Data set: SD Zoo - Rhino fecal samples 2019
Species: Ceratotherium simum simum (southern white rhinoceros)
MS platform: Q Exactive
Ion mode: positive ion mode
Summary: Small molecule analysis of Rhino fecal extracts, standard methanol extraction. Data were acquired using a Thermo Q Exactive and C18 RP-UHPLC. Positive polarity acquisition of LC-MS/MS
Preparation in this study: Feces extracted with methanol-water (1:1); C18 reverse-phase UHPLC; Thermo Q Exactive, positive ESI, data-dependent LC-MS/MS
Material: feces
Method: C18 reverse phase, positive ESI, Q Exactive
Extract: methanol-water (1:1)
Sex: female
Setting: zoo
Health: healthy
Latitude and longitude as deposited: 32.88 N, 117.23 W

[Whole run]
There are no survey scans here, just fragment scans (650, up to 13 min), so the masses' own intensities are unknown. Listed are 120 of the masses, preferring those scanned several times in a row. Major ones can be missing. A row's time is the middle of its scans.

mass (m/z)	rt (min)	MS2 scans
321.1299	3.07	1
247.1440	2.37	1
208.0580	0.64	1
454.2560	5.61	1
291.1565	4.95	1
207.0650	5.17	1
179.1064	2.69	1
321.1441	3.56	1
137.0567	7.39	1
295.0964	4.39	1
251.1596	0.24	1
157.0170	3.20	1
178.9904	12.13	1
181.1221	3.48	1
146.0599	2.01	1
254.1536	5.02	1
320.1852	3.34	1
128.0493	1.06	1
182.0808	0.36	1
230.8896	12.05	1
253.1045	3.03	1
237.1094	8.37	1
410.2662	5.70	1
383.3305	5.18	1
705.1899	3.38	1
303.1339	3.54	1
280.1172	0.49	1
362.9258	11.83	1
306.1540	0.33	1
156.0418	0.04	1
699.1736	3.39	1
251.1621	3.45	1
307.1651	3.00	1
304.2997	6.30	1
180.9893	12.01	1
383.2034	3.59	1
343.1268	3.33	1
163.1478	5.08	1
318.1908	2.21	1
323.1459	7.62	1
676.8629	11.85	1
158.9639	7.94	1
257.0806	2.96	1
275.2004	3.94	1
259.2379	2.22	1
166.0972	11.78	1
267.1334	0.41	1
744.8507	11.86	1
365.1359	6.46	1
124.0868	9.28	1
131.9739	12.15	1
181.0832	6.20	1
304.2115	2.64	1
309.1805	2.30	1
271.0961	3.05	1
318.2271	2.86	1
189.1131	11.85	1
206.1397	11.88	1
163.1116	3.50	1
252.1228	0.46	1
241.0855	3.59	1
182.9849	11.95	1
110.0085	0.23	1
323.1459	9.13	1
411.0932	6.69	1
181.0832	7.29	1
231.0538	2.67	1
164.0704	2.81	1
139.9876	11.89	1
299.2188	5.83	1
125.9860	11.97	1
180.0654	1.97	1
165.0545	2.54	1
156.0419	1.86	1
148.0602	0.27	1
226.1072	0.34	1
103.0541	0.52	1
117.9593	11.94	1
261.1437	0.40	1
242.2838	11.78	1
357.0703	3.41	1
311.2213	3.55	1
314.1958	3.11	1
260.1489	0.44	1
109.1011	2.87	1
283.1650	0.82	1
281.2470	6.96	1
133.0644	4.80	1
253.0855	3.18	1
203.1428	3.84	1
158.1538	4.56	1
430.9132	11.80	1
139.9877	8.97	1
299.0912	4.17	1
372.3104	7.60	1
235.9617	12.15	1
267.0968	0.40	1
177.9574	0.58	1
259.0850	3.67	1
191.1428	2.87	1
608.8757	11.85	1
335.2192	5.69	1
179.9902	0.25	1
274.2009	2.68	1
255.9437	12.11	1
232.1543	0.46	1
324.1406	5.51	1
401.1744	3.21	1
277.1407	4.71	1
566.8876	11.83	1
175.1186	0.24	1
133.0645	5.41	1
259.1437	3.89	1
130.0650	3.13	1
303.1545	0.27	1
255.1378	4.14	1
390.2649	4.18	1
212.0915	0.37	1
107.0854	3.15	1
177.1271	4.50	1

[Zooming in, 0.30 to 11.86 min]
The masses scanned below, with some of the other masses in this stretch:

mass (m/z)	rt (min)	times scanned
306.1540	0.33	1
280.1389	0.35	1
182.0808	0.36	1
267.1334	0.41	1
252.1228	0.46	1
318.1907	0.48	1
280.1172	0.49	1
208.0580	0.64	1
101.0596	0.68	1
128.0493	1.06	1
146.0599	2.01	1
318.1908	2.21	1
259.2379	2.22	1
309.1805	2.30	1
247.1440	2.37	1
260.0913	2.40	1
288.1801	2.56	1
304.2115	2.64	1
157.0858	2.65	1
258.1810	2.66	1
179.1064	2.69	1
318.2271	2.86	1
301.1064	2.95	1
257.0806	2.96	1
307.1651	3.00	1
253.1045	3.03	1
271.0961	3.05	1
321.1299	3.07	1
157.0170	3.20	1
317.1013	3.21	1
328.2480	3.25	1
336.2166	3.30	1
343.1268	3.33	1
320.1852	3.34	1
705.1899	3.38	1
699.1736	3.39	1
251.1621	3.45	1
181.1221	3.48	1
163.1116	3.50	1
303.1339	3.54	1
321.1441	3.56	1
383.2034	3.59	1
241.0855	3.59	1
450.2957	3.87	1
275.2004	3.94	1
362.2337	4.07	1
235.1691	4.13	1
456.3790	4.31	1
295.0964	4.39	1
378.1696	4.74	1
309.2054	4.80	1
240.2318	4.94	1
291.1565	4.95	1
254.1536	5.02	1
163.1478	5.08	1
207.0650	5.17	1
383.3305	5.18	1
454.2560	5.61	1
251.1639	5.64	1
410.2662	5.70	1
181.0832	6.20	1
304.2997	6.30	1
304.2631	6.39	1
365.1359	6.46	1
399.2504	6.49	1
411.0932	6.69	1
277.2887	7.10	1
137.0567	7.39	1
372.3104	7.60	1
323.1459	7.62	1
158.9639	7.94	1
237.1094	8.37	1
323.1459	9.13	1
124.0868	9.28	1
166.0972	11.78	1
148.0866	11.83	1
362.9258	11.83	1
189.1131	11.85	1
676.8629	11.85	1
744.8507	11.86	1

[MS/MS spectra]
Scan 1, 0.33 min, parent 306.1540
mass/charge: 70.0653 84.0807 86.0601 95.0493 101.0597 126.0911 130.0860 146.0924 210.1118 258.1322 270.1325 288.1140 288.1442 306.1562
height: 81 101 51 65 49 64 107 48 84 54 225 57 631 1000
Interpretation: Tentative composition C13H24NO7+. Estimated probability 0.87.
Fragment ions: m/z 306.1562 precursor; m/z 288.1442 C13H22NO6+; m/z 270.1325 C13H20NO5+; m/z 210.1118 C11H16NO3+; m/z 130.0860 C6H12NO2+; m/z 126.0911 C7H12NO+; m/z 101.0597 C5H9O2+; m/z 95.0493 C6H7O+; m/z 86.0601 C4H8NO+; m/z 84.0807 C5H10N+; m/z 70.0653 C4H8N+

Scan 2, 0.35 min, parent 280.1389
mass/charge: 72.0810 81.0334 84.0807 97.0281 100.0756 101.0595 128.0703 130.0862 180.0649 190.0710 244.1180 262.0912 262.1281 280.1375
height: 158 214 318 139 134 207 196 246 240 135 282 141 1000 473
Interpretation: C11H22NO7+; most likely C11H21NO7 as [M+H]+. No structure assigned. Estimated probability 0.95. Likely class: Carboxylic acids and derivatives.
Fragment ions: m/z 280.1375 precursor; m/z 262.1281 C11H20NO6+; m/z 244.1180 C11H18NO5+; m/z 190.0710 C7H12NO5+; m/z 180.0649 C9H10NO3+; m/z 130.0862 C6H12NO2+; m/z 128.0703 C6H10NO2+; m/z 101.0595 C5H9O2+; m/z 100.0756 C5H10NO+; m/z 97.0281 C5H5O2+; m/z 84.0807 C5H10N+; m/z 81.0334 C5H5O+; m/z 72.0810 C4H10N+
Ranked candidates for C11H21NO7 [M+H]+: 0.14 CC(C)C(NCC(=O)C(O)C(O)C(O)CO)C(=O)O; 0.11 N-(1-Deoxy-1-fructosyl)valine, CC(C)C(NCC1(O)OC(CO)C(O)C1O)C(=O)O; 0.09 N-(1-deoxy-fructopyranos-1-yl)-valine betaine, CC(C)C(NCC1(O)OCC(O)C(O)C1O)C(=O)O; 0.66 other

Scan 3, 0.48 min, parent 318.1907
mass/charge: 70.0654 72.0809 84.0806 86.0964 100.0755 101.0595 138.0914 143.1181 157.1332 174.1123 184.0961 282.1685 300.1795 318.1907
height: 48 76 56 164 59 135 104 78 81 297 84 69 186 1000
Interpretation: Tentative composition C15H28NO6+. Estimated probability 0.70.
Fragment ions: m/z 318.1907 precursor; m/z 300.1795 C15H26NO5+; m/z 184.0961 C9H14NO3+; m/z 174.1123 C8H16NO3+; m/z 138.0914 C8H12NO+; m/z 101.0595 C5H9O2+; m/z 100.0755 C5H10NO+; m/z 86.0964 C5H12N+; m/z 84.0806 C5H10N+; m/z 72.0809 C4H10N+; m/z 70.0654 C4H8N+

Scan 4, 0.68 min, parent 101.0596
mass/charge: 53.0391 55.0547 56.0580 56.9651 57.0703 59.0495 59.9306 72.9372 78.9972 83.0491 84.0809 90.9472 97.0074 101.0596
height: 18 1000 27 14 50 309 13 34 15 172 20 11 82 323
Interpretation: The ion is C5H9O2+. Estimated probability 1.00. Likely class: Lactones.
Fragment ions: m/z 101.0596 precursor; m/z 83.0491 C5H7O+; m/z 59.0495 C3H7O+; m/z 57.0703 C4H9+; m/z 55.0547 C4H7+

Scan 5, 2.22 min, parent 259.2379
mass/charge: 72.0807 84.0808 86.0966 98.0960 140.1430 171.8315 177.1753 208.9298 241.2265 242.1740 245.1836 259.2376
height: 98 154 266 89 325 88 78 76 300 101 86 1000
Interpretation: C14H31N2O2+; most likely C14H30N2O2 as [M+H]+. No structure assigned. Estimated probability 0.84.
Fragment ions: m/z 259.2376 precursor; m/z 241.2265 C14H29N2O+; m/z 140.1430 C9H18N+; m/z 98.0960 C6H12N+; m/z 86.0966 C5H12N+; m/z 84.0808 C5H10N+; m/z 72.0807 C4H10N+

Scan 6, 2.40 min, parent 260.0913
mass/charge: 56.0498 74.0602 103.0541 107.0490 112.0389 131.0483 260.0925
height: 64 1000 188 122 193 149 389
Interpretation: The ion is C14H14NO4+. Estimated probability 0.99.
Fragment ions: m/z 260.0925 precursor; m/z 131.0483 C9H7O+; m/z 112.0389 C5H6NO2+; m/z 107.0490 C7H7O+; m/z 103.0541 C8H7+; m/z 74.0602 C3H8NO+; m/z 56.0498 C3H6N+

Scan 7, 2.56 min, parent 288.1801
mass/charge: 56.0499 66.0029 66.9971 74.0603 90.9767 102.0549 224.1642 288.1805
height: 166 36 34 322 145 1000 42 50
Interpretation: C14H26NO5+; most likely C14H25NO5 as [M+H]+. No structure assigned. Estimated probability 0.97. Likely class: Carboxylic acids and derivatives.
Fragment ions: m/z 288.1805 precursor; m/z 224.1642 C13H22NO2+; m/z 102.0549 C4H8NO2+; m/z 74.0603 C3H8NO+; m/z 56.0499 C3H6N+

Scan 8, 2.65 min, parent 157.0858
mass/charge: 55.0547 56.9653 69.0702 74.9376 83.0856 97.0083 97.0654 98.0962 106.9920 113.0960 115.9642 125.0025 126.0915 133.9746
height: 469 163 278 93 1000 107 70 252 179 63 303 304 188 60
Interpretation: The ion is C8H13O3+. Estimated probability 1.00.
Fragment ions: m/z 113.0960 C7H13O+; m/z 97.0654 C6H9O+; m/z 83.0856 C6H11+; m/z 69.0702 C5H9+; m/z 55.0547 C4H7+
Ranked candidates: 0.19 Suberic acid, O=C(O)CCCCCCC(=O)O as [M+H-H2O]+; 0.08 3,3,5-trimethyloxane-2,6-dione, CC1CC(C)(C)C(=O)OC1=O as [M+H]+; 0.07 3-ethyl-3-methyloxane-2,6-dione, CCC1(C)CCC(=O)OC1=O as [M+H]+; 0.06 3,3-dimethyloxepane-2,7-dione, CC1(C)CCCC(=O)OC1=O as [M+H]+; 0.60 other

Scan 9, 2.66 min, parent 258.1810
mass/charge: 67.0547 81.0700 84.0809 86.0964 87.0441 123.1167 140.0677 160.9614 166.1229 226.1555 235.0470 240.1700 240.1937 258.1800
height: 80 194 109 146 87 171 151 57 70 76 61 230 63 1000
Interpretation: Tentative composition C12H24N3O3+. Estimated probability 0.70.
Fragment ions: m/z 258.1800 precursor; m/z 240.1700 C12H22N3O2+; m/z 226.1555 C11H20N3O2+; m/z 166.1229 C10H16NO+; m/z 123.1167 C9H15+; m/z 87.0441 C4H7O2+; m/z 86.0964 C5H12N+; m/z 84.0809 C5H10N+; m/z 81.0700 C6H9+; m/z 67.0547 C5H7+

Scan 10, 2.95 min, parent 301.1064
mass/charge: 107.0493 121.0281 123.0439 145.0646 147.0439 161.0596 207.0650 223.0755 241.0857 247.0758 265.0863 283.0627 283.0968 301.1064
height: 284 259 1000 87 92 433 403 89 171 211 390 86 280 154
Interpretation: C17H17O5+; most likely C17H16O5 as [M+H]+. No structure assigned. Estimated probability 0.91.
Fragment ions: m/z 301.1064 precursor; m/z 283.0968 C17H15O4+; m/z 265.0863 C17H13O3+; m/z 247.0758 C17H11O2+; m/z 241.0857 C15H13O3+; m/z 223.0755 C15H11O2+; m/z 207.0650 C11H11O4+; m/z 161.0596 C10H9O2+; m/z 147.0439 C9H7O2+; m/z 145.0646 C10H9O+; m/z 123.0439 C7H7O2+; m/z 121.0281 C7H5O2+; m/z 107.0493 C7H7O+

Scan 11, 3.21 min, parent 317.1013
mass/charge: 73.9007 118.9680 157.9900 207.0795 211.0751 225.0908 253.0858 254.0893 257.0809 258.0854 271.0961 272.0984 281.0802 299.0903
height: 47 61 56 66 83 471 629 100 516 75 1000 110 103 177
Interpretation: C17H17O6+; most likely C17H16O6 as [M+H]+. No structure assigned. Estimated probability 0.96.
Fragment ions: m/z 299.0903 C17H15O5+; m/z 281.0802 C17H13O4+; m/z 271.0961 C16H15O4+; m/z 257.0809 C15H13O4+; m/z 253.0858 C16H13O3+; m/z 225.0908 C15H13O2+; m/z 211.0751 C14H11O2+; m/z 207.0795 C15H11O+
Ranked candidates for C17H16O6 [M+H]+: 0.10 O=C(O)Cc1cc(Cc2ccc(O)c(CC(=O)O)c2)ccc1O; 0.06 CC1(C)OC(CC(=O)O)CC2=C1C(=O)c1c(O)cccc1C2=O; 0.84 other

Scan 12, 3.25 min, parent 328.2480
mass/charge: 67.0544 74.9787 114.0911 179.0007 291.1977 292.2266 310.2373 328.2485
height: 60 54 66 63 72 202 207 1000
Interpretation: The ion is C18H34NO4+. Estimated probability 0.92.
Fragment ions: m/z 328.2485 precursor; m/z 310.2373 C18H32NO3+; m/z 292.2266 C18H30NO2+; m/z 114.0911 C6H12NO+; m/z 67.0544 C5H7+

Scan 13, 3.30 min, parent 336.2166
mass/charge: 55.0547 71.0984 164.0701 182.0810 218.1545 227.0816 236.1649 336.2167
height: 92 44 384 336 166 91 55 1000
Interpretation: The ion is C19H30NO4+. Estimated probability 0.95.
Fragment ions: m/z 336.2167 precursor; m/z 236.1649 C14H22NO2+; m/z 218.1545 C14H20NO+; m/z 182.0810 C9H12NO3+; m/z 164.0701 C9H10NO2+; m/z 55.0547 C4H7+

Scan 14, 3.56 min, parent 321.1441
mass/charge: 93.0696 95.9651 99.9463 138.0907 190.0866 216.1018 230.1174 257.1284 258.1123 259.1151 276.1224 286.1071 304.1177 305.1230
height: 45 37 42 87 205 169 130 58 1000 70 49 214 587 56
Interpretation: The ion is C16H21N2O5+. Estimated probability 1.00.
Fragment ions: m/z 304.1177 C16H18NO5+; m/z 286.1071 C16H16NO4+; m/z 276.1224 C15H18NO4+; m/z 258.1123 C15H16NO3+; m/z 257.1284 C15H17N2O2+; m/z 230.1174 C14H16NO2+; m/z 216.1018 C13H14NO2+; m/z 190.0866 C11H12NO2+; m/z 138.0907 C8H12NO+; m/z 93.0696 C7H9+

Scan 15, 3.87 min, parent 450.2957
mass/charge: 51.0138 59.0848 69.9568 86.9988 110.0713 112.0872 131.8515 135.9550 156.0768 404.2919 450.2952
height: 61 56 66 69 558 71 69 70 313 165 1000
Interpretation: C24H40N3O5+; most likely C24H39N3O5 as [M+H]+. No structure assigned. Estimated probability 0.95. Likely class: Carboxylic acids and derivatives.
Fragment ions: m/z 450.2952 precursor; m/z 404.2919 C23H38N3O3+; m/z 156.0768 C6H10N3O2+; m/z 112.0872 C5H10N3+; m/z 110.0713 C5H8N3+; m/z 59.0848 C4H11+

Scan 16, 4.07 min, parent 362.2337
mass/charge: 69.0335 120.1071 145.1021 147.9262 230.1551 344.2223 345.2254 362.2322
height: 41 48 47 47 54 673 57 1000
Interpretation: The ion is C21H32NO4+. This scan alone may not settle the call. Estimated probability 0.93.
Fragment ions: m/z 362.2322 precursor; m/z 344.2223 C21H30NO3+; m/z 69.0335 C4H5O+

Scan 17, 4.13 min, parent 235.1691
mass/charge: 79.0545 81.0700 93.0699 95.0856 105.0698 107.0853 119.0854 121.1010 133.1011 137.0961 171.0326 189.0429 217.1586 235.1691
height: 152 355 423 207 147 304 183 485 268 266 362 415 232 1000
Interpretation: The ion is C15H23O2+. This scan alone may not settle the call. Estimated probability 0.98.
Fragment ions: m/z 235.1691 precursor; m/z 217.1586 C15H21O+; m/z 137.0961 C9H13O+; m/z 133.1011 C10H13+; m/z 121.1010 C9H13+; m/z 119.0854 C9H11+; m/z 107.0853 C8H11+; m/z 105.0698 C8H9+; m/z 95.0856 C7H11+; m/z 93.0699 C7H9+; m/z 81.0700 C6H9+; m/z 79.0545 C6H7+

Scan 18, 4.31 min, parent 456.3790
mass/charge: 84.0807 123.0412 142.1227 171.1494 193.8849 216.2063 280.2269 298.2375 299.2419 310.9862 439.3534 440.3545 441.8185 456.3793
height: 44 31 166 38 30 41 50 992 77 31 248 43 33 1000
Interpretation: C25H50N3O4+; most likely C25H49N3O4 as [M+H]+. No structure assigned. Estimated probability 0.85. Likely class: Fatty Acyls.
Fragment ions: m/z 456.3793 precursor; m/z 439.3534 C25H47N2O4+; m/z 298.2375 C17H32NO3+; m/z 280.2269 C17H30NO2+; m/z 216.2063 C11H26N3O+; m/z 142.1227 C8H16NO+; m/z 84.0807 C5H10N+

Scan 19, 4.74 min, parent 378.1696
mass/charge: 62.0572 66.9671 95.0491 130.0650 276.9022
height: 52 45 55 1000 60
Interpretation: Tentative composition C23H24NO4+. Estimated probability 0.61.
Fragment ions: m/z 130.0650 C9H8N+; m/z 95.0491 C6H7O+
Ranked candidates for C23H23NO4 [M+H]+: 0.14 CC(=O)N1C=Cc2ccccc2C1CC(=O)OCC(=O)c1ccc(C)c(C)c1; 0.05 CC(=O)N1C=Cc2ccccc2C1CC(=O)OCC(=O)c1ccc(C)cc1C; 0.05 CCc1ccc(C(=O)COC(=O)CC2c3ccccc3C=CN2C(C)=O)cc1; 0.76 other

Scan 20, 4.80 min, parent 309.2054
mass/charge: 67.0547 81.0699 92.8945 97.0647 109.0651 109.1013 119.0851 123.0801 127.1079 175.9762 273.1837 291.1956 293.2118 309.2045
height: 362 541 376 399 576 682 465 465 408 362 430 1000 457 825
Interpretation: The ion is C18H29O4+. Estimated probability 0.93.
Fragment ions: m/z 309.2045 precursor; m/z 291.1956 C18H27O3+; m/z 273.1837 C18H25O2+; m/z 123.0801 C8H11O+; m/z 119.0851 C9H11+; m/z 109.1013 C8H13+; m/z 109.0651 C7H9O+; m/z 97.0647 C6H9O+; m/z 81.0699 C6H9+; m/z 67.0547 C5H7+

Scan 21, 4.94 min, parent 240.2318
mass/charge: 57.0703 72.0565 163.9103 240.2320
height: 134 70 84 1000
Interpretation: Tentative composition C15H30NO+. Estimated probability 0.89.
Fragment ions: m/z 240.2320 precursor; m/z 57.0703 C4H9+

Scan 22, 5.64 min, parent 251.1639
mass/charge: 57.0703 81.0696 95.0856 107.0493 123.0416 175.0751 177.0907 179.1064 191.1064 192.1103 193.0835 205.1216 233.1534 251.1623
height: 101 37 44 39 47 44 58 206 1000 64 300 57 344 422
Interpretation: C15H23O3+; most likely C15H22O3 as [M+H]+. No structure assigned. Estimated probability 0.94.
Fragment ions: m/z 251.1623 precursor; m/z 233.1534 C15H21O2+; m/z 205.1216 C13H17O2+; m/z 191.1064 C12H15O2+; m/z 179.1064 C11H15O2+; m/z 177.0907 C11H13O2+; m/z 95.0856 C7H11+; m/z 57.0703 C4H9+

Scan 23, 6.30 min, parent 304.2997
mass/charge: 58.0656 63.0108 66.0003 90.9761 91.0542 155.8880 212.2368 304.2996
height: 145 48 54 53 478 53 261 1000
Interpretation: The ion is C21H38N+. Estimated probability 1.00. Likely class: Benzene and substituted derivatives.
Fragment ions: m/z 304.2996 precursor; m/z 212.2368 C14H30N+; m/z 91.0542 C7H7+; m/z 58.0656 C3H8N+

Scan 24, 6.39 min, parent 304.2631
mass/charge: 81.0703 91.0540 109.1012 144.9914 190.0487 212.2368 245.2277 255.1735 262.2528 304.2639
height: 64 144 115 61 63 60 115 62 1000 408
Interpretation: The ion is C20H34NO+. Estimated probability 0.99.
Fragment ions: m/z 304.2639 precursor; m/z 262.2528 C18H32N+; m/z 212.2368 C14H30N+; m/z 109.1012 C8H13+; m/z 91.0540 C7H7+; m/z 81.0703 C6H9+
Ranked candidates for C20H33NO [M+H]+: 0.34 N-(12-phenyldodecyl)acetamide, CC(=O)NCCCCCCCCCCCCc1ccccc1; 0.17 N-(4-dodecylphenyl)acetamide, CCCCCCCCCCCCc1ccc(NC(C)=O)cc1; 0.49 other

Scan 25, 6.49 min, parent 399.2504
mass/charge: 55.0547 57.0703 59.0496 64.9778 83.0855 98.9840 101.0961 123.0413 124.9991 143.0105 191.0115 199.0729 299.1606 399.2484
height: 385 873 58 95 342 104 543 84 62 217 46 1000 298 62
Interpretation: The ion is C18H40O7P+. Estimated probability 1.00. Likely class: Organic phosphoric acids and derivatives.
Fragment ions: m/z 399.2484 precursor; m/z 299.1606 C12H28O6P+; m/z 199.0729 C6H16O5P+; m/z 143.0105 C2H8O5P+; m/z 124.9991 C2H6O4P+; m/z 101.0961 C6H13O+; m/z 98.9840 H4O4P+; m/z 83.0855 C6H11+; m/z 59.0496 C3H7O+; m/z 57.0703 C4H9+; m/z 55.0547 C4H7+

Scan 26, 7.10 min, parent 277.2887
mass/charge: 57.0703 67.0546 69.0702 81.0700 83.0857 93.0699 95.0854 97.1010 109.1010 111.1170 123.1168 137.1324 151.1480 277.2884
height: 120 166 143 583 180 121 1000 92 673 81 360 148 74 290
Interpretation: The ion is C20H37+. Estimated probability 1.00.
Fragment ions: m/z 277.2884 precursor; m/z 151.1480 C11H19+; m/z 137.1324 C10H17+; m/z 123.1168 C9H15+; m/z 111.1170 C8H15+; m/z 109.1010 C8H13+; m/z 97.1010 C7H13+; m/z 95.0854 C7H11+; m/z 93.0699 C7H9+; m/z 83.0857 C6H11+; m/z 81.0700 C6H9+; m/z 69.0702 C5H9+; m/z 67.0546 C5H7+; m/z 57.0703 C4H9+
Ranked candidates for C20H38O [M+H-H2O]+: 0.07 3,11,15-trimethyl-7-methylidenehexadec-2-en-1-ol, C=C(CCCC(C)=CCO)CCCC(C)CCCC(C)C; 0.04 3,7,11,15-tetramethylhexadec-1-yn-3-ol, C#CC(C)(O)CCCC(C)CCCC(C)CCCC(C)C; 0.04 2,6,11,15-tetramethylhexadeca-2,6-dien-8-ol, CC(C)=CCCC(C)=CC(O)CCC(C)CCCC(C)C; 0.85 other

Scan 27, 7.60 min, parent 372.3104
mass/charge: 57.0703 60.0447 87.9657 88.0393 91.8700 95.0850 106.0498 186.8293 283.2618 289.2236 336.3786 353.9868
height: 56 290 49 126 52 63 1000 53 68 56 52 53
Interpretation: The ion is C21H42NO4+. Estimated probability 1.00. Likely class: Carboxylic acids and derivatives.
Fragment ions: m/z 106.0498 C3H8NO3+; m/z 95.0850 C7H11+; m/z 88.0393 C3H6NO2+; m/z 60.0447 C2H6NO+; m/z 57.0703 C4H9+

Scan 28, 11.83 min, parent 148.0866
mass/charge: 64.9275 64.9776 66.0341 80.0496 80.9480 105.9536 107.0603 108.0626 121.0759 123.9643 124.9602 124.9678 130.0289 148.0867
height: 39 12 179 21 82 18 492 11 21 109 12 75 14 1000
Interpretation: The ion is C8H10N3+. Estimated probability 1.00.
Fragment ions: m/z 148.0867 precursor; m/z 121.0759 C7H9N2+; m/z 107.0603 C6H7N2+; m/z 80.0496 C5H6N+; m/z 66.0341 C4H4N+

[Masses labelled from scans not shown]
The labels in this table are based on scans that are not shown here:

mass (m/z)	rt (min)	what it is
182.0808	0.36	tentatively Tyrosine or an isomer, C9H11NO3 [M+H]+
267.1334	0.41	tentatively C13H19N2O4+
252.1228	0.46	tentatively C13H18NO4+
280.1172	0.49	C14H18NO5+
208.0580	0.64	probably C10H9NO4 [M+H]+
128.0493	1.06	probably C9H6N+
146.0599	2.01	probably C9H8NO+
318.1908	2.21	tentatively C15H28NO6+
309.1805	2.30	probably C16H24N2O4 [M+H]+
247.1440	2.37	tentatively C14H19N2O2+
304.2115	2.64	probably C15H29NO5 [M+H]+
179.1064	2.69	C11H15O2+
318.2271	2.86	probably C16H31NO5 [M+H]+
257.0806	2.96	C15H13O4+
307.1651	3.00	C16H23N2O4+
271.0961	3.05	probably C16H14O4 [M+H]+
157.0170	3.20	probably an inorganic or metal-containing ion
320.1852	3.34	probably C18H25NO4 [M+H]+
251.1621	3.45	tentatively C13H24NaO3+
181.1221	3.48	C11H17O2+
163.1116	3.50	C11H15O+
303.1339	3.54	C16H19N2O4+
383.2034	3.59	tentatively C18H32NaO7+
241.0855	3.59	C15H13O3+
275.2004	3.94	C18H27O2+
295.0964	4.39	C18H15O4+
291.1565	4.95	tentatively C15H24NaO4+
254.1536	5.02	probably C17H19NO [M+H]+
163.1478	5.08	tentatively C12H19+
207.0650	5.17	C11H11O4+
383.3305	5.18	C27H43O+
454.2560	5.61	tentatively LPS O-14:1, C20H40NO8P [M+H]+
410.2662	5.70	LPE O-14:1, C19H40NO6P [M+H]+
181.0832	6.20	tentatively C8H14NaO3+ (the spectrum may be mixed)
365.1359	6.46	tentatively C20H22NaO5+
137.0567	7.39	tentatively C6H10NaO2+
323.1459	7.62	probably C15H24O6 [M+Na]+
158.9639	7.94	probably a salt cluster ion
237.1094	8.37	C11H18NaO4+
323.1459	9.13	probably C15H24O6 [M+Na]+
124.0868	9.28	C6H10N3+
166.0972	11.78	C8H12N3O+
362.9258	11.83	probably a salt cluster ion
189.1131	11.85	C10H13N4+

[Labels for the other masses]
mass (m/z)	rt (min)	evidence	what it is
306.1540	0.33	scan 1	tentatively C13H24NO7+
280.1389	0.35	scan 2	probably C11H21NO7 [M+H]+
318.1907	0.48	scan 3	tentatively C15H28NO6+
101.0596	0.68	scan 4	C5H9O2+
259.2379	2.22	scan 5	probably C14H30N2O2 [M+H]+
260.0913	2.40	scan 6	C14H14NO4+
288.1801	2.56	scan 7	probably C14H25NO5 [M+H]+
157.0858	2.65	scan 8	C8H13O3+
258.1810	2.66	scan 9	tentatively C12H24N3O3+
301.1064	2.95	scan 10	probably C17H16O5 [M+H]+
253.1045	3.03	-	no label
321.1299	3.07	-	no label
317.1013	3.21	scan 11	probably C17H16O6 [M+H]+
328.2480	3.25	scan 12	C18H34NO4+
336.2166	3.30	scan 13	C19H30NO4+
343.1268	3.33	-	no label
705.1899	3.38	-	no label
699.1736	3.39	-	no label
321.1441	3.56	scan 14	C16H21N2O5+
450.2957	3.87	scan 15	probably C24H39N3O5 [M+H]+
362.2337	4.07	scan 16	probably C21H32NO4+
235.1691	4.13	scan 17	probably C15H23O2+
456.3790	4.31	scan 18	probably C25H49N3O4 [M+H]+
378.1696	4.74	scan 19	tentatively C23H24NO4+
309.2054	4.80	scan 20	C18H29O4+
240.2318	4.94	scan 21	tentatively C15H30NO+
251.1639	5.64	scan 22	probably C15H22O3 [M+H]+
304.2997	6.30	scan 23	C21H38N+
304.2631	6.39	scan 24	C20H34NO+
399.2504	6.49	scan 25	C18H40O7P+
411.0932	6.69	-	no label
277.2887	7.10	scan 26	C20H37+
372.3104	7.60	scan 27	C21H42NO4+
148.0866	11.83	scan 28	C8H10N3+
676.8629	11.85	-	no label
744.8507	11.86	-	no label